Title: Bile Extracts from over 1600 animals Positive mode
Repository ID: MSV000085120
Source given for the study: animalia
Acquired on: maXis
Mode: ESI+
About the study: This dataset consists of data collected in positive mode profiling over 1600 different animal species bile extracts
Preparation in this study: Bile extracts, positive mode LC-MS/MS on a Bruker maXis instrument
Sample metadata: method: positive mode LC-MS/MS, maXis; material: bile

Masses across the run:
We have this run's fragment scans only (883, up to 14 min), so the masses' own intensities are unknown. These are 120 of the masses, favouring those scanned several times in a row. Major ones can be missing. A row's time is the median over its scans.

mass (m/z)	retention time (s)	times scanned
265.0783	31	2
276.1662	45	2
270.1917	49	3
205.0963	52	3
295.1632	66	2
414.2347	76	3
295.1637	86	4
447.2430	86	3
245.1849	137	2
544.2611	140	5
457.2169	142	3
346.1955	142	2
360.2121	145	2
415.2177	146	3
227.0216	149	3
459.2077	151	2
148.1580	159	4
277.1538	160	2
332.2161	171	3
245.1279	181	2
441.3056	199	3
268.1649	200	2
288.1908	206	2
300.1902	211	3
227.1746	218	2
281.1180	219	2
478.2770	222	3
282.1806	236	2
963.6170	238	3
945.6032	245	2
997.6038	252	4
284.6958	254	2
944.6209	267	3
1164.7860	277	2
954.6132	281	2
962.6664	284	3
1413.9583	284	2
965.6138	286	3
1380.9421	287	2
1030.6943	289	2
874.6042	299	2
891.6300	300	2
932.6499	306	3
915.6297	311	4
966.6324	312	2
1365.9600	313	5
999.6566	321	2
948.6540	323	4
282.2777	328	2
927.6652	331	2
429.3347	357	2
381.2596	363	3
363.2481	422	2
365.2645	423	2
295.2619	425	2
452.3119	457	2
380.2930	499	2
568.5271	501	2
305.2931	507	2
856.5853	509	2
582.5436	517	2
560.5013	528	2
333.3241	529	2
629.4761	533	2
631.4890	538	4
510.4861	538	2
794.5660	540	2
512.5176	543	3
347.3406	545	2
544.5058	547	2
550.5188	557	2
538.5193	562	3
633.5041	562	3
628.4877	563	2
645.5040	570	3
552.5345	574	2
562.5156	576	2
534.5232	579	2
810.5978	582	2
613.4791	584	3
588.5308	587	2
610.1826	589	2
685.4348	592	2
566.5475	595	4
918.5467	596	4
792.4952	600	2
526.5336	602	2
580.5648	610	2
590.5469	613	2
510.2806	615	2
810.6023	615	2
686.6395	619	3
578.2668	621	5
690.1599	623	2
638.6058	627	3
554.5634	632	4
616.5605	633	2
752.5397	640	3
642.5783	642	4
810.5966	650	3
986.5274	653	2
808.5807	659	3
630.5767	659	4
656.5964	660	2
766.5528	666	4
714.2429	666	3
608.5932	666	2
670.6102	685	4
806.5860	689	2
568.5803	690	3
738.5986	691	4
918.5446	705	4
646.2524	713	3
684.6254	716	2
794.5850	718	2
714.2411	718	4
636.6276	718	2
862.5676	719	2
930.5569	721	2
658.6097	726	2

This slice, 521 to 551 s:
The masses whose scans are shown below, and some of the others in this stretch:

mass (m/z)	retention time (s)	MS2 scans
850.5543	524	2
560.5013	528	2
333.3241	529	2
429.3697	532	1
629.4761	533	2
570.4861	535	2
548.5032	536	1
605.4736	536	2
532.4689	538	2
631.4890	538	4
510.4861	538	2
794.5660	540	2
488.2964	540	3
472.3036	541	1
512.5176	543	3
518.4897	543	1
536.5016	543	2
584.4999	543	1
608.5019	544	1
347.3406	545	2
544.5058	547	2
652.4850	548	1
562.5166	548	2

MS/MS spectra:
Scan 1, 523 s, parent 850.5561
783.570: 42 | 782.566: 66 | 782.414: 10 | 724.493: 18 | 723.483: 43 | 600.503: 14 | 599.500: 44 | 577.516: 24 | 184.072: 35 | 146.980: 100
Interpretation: Tentative composition C45H82NNaO10P+. Another ion of the same compound would help confirm this.
Assigned peaks:
146.980 C2H5NaO4P+

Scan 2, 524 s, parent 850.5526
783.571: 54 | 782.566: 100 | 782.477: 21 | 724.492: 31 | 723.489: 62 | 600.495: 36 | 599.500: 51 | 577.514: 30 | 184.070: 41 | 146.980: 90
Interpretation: Tentative composition C45H82NNaO10P+. Another ion of the same compound would help confirm this.
Assigned peaks:
146.980 C2H5NaO4P+

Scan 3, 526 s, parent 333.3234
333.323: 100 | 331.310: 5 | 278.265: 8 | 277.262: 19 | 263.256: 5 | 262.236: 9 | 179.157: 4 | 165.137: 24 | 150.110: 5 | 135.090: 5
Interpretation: Tentative composition C22H41N2+. This scan alone may not settle the call.
Assigned peaks:
135.090 C8H11N2+
165.137 C10H17N2+
277.262 C18H33N2+ (C4H8 lost)
333.323 precursor

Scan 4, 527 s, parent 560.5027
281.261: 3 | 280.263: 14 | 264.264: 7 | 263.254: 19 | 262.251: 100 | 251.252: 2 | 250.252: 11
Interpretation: Tentatively the lipid Cer 36:4;O2 (C36H65NO3, [M+H]+).
Assigned peaks:
250.252 C17H32N+
262.251 C18H32N+
280.263 C18H34NO+

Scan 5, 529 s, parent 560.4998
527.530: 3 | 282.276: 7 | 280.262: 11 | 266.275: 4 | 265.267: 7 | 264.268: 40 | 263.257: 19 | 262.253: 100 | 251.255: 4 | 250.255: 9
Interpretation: C36H66NO3+; most likely C36H65NO3 as [M+H]+. No structure assigned.
Assigned peaks:
262.253 C18H32N+
264.268 C18H34N+
280.262 C18H34NO+
282.276 C18H36NO+

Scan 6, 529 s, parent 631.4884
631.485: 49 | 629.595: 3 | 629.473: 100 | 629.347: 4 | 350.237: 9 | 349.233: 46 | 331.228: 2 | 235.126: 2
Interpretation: Tentative composition C37H68NaO6+. This scan alone may not settle the call.

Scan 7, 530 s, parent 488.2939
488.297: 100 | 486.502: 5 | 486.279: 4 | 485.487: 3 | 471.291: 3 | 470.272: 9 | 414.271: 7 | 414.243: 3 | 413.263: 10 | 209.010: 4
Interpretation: Tentative composition C26H43NNaO6+. This scan alone may not settle the call.

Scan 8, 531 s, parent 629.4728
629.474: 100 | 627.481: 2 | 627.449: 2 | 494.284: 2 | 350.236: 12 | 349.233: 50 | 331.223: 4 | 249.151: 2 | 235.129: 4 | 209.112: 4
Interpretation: Tentative composition C37H66NaO6+. Another ion of the same compound would help confirm this.
Assigned peaks:
209.112 C10H18NaO3+
235.129 C12H20NaO3+
629.474 precursor

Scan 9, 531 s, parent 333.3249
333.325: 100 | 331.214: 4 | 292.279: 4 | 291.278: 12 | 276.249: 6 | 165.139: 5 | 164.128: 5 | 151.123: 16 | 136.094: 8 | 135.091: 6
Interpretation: The ion is C22H41N2+. This scan alone may not settle the call.

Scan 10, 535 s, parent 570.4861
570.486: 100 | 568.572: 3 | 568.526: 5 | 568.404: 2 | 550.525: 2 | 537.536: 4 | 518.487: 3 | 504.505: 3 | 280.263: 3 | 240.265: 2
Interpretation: Tentative composition C35H65NNaO3+. Another ion of the same compound would help confirm this.

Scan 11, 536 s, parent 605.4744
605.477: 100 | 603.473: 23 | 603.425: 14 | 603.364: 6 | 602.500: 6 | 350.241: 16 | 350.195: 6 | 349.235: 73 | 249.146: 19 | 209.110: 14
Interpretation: Tentative composition C37H65O6+.
Assigned peaks:
249.146 C15H21O3+
349.235 C21H33O4+
605.477 precursor

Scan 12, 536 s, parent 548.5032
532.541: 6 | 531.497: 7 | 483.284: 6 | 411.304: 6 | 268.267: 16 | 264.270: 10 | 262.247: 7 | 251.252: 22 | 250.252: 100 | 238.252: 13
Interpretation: Tentatively the lipid Cer 35:3;O2 (C35H65NO3, [M+H]+).
Assigned peaks:
238.252 C16H32N+
250.252 C17H32N+

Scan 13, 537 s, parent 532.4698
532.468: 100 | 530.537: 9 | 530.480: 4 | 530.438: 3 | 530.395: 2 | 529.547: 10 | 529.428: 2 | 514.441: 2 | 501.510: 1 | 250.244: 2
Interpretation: Tentative composition C34H62NO3+. This scan alone may not settle the call.

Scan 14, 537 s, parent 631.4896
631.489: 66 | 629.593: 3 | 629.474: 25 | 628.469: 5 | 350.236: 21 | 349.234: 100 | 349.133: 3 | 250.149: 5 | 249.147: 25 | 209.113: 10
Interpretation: C37H68NaO6+; most likely C37H68O6 as [M+Na]+. No structure assigned.
Assigned peaks:
209.113 C10H18NaO3+
631.489 precursor

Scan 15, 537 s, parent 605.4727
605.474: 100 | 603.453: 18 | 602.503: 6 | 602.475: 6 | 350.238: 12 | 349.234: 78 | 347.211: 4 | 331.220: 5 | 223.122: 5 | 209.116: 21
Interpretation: Tentative composition C35H66NaO6+.
Assigned peaks:
209.116 C12H17O3+
331.220 C19H32NaO3+
349.234 C19H34NaO4+
605.474 precursor

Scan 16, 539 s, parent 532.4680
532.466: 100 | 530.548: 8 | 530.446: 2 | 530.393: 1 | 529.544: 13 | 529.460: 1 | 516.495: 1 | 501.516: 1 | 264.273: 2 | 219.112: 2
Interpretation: Tentative composition C34H62NO3+. This scan alone may not settle the call.

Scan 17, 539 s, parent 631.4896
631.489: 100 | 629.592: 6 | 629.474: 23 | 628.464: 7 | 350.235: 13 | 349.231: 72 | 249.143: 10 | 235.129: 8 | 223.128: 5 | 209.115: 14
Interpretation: C37H68NaO6+; most likely C37H68O6 as [M+Na]+. No structure assigned.
Assigned peaks:
223.128 C11H20NaO3+
249.143 C13H22NaO3+
349.231 C19H34NaO4+
631.489 precursor

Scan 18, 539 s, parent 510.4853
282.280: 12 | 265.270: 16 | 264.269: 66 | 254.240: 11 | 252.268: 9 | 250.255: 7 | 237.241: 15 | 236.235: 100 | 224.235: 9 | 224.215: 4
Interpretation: Lipid: Cer 32:1;O2 (C32H63NO3, [M+H]+).
Assigned peaks:
224.235 C15H30N+
236.235 C16H30N+
252.268 C17H34N+
264.269 C18H34N+
282.280 C18H36NO+

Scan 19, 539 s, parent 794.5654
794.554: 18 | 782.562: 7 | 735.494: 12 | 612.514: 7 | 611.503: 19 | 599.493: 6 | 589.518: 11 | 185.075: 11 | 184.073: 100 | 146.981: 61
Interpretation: C45H81NO8P+; most likely C45H80NO8P as [M+H]+. No structure assigned. Class: Glycerophospholipids. This scan alone may not settle the call.
Assigned peaks:
184.073 C5H15NO4P+
589.518 C38H69O4+
611.503 C40H67O4+
735.494 C42H72O8P+ (C3H9N lost)

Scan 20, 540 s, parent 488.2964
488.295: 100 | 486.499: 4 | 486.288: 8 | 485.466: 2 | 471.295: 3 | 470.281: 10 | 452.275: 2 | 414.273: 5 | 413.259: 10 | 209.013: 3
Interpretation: The ion is C26H43NNaO6+.

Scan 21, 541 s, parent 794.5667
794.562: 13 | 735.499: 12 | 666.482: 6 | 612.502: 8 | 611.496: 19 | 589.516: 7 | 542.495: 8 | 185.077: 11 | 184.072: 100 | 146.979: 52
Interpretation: C45H81NO8P+; most likely C45H80NO8P as [M+H]+. No structure assigned. Class: Glycerophospholipids. This scan alone may not settle the call.
Assigned peaks:
184.072 C5H15NO4P+
589.516 C38H69O4+
666.482 C38H69NO6P+
794.562 precursor

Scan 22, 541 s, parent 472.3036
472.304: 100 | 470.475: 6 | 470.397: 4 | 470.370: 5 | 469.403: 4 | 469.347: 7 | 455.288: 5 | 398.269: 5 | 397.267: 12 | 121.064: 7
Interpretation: Tentative composition C28H42NO5+.

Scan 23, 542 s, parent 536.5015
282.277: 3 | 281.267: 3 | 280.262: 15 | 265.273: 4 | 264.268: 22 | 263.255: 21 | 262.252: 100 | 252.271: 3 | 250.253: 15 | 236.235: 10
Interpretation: Tentatively the lipid Cer 34:2;O2 (C34H65NO3, [M+H]+).
Assigned peaks:
236.235 C16H30N+
250.253 C17H32N+
262.252 C18H32N+
264.268 C18H34N+
280.262 C18H34NO+

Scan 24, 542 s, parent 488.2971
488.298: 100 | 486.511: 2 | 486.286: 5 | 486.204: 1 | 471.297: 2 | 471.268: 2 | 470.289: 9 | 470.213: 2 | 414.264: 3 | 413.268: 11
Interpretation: [M+Na]+ of C26H43NO6; a weak lead is glycocholic acid, CC(CCC(=O)NCC(=O)O)C1CCC2C3C(O)CC4CC(O)CCC4(C)C3CC(O)C12C or something close to it. Class: Steroids and steroid derivatives.
Assigned peaks:
413.268 C26H37O4+
414.264 C25H36NO4+
470.289 C26H41NNaO5+ (H2O lost)
471.268 C26H40NaO6+ (NH3 lost)
488.298 precursor

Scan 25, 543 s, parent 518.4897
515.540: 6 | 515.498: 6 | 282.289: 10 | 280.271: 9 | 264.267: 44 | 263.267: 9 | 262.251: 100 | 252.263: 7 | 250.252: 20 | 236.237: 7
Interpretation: Appears at about the same time as scan 23, and together they fit one molecule, C34H65NO3, as [M+H]+ there and [M+H-H2O]+ here. Level 3: Cer 34:2;O2 | C34H65NO3 | [M+H-H2O]+.
Assigned peaks:
236.237 C16H30N+
250.252 C17H32N+
262.251 C18H32N+
264.267 C18H34N+

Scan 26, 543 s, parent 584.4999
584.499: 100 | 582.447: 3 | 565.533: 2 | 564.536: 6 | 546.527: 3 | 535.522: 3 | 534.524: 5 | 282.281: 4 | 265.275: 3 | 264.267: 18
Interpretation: Tentative composition C38H66NO3+. This scan alone may not settle the call.

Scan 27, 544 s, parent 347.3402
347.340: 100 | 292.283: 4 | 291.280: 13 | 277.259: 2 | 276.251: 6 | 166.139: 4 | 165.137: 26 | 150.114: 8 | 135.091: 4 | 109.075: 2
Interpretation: Ranked ion formulas (unconfirmed): C23H43N2+, score 0.72. The first would be C23H42N2 as [M+H]+. If C23H43N2+: fragments: 291.280 C19H35N2+, 165.137 C10H17N2+, 135.091 C8H11N2+, 109.075 C6H9N2+.

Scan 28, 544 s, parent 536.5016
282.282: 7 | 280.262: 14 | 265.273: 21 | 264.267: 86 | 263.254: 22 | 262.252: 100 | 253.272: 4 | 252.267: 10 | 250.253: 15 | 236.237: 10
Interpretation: Comes out with scan 25, and together they fit one molecule, C34H65NO3, as [M+H-H2O]+ there and [M+H]+ here. [M+H]+ of Cer 34:2;O2, C34H65NO3.
Assigned peaks:
236.237 C16H30N+
250.253 C17H32N+
252.267 C17H34N+
262.252 C18H32N+
264.267 C18H34N+
280.262 C18H34NO+

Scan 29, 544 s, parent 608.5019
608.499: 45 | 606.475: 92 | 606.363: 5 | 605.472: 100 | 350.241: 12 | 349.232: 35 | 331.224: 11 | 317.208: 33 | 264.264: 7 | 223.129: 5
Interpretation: The ion is C38H67NNaO3+. Another ion of the same compound would help confirm this. Some main peaks are unassigned, so the spectrum may be mixed.

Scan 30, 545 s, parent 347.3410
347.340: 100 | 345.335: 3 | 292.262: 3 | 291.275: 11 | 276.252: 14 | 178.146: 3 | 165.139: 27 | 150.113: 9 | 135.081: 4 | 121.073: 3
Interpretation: Losses from the precursor: C4H8 to 291.275.

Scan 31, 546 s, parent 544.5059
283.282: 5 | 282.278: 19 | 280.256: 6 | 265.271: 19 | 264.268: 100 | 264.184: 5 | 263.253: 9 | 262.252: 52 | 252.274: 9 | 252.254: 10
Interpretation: Lipid: Cer 36:3;O2 (C36H67NO3, [M+H-H2O]+).
Assigned peaks:
262.252 C18H32N+
264.268 C18H34N+
282.278 C18H36NO+

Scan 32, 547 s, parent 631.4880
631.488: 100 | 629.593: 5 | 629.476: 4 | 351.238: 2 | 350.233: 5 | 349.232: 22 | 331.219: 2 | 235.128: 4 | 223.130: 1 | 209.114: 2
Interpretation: C37H68NaO6+; most likely C37H68O6 as [M+Na]+. No structure assigned. Class: Glycerolipids. This scan alone may not settle the call.
Assigned peaks:
209.114 C10H18NaO3+
235.128 C12H20NaO3+
349.232 C19H34NaO4+
631.488 precursor

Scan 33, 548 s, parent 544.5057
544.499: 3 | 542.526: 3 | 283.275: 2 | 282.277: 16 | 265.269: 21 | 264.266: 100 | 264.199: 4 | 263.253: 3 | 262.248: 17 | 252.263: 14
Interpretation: The fragments point to ceramide: Cer 18:1;O2/18:2, C36H67NO3, [M+H-H2O]+.
Assigned peaks:
264.266 C18H34N+
282.277 C18H36NO+

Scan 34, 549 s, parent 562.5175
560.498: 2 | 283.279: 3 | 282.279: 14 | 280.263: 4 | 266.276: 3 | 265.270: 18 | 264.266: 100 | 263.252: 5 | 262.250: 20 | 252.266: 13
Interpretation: Appears at about the same time as scan 31, and the two masses fit one molecule, C36H67NO3, as [M+H-H2O]+ there and [M+H]+ here. ceramide; Cer 18:1;O2/18:2; C36H67NO3; [M+H]+.
Assigned peaks:
252.266 C17H34N+
262.250 C18H32N+
264.266 C18H34N+
280.263 C18H34NO+
282.279 C18H36NO+

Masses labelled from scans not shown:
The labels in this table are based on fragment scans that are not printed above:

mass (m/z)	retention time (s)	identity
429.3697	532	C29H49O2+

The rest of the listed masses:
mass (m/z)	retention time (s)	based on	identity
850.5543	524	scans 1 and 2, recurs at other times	tentatively C45H82NNaO10P+ (perhaps background, or a peak's tail)
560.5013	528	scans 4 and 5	tentatively Cer 36:4;O2, C36H65NO3 [M+H]+
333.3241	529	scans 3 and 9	tentatively C22H41N2+
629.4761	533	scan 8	tentatively C37H66NaO6+
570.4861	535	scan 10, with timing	probably [M+Na]+ of the molecule that gives 548.5032 (tentatively Cer 35:3;O2)
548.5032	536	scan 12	tentatively Cer 35:3;O2, C35H65NO3 [M+H]+
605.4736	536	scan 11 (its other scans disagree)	tentatively C37H65O6+
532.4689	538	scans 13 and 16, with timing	tentatively C34H62NO3+, though it may just be [M+Na]+ of the molecule that gives 510.4861 (Cer 32:1;O2)
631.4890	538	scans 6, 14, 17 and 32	probably C37H68O6 [M+Na]+
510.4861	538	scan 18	Cer 32:1;O2, C32H63NO3 [M+H]+
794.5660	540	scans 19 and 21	probably C45H80NO8P [M+H]+
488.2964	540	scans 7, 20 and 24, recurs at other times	tentatively glycocholic acid or an isomer, C26H43NO6 [M+Na]+ (perhaps background, or a peak's tail)
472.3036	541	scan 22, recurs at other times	tentatively C28H42NO5+ (perhaps background, or a peak's tail)
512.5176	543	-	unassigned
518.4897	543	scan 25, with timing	probably [M+H-H2O]+ of the molecule that gives 536.5016 (Cer 34:2;O2)
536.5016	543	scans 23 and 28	Cer 34:2;O2, C34H65NO3 [M+H]+
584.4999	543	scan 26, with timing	tentatively C38H66NO3+, though it may just be [M+Na]+ of the molecule that gives 562.5166 (Cer 18:1;O2/18:2)
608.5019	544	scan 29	probably C38H67NNaO3+ (the spectrum may be mixed)
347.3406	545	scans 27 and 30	unassigned
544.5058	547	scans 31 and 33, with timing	probably [M+H-H2O]+ of the molecule that gives 562.5166 (Cer 18:1;O2/18:2)
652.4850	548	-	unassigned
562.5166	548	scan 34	Cer 18:1;O2/18:2, C36H67NO3 [M+H]+

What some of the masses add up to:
- At 536 s, 2 masses probably come from one molecule, tentatively Cer 35:3;O2 (C35H65NO3): 548.5032 [M+H]+ and 570.4861 [M+Na]+.
- At 543 s, 2 masses probably come from one molecule, Cer 34:2;O2 (C34H65NO3): 536.5016 [M+H]+ and 518.4897 [M+H-H2O]+.
- At 548 s, 2 masses probably come from one molecule, Cer 18:1;O2/18:2 (C36H67NO3): 562.5166 [M+H]+ and 544.5058 [M+H-H2O]+.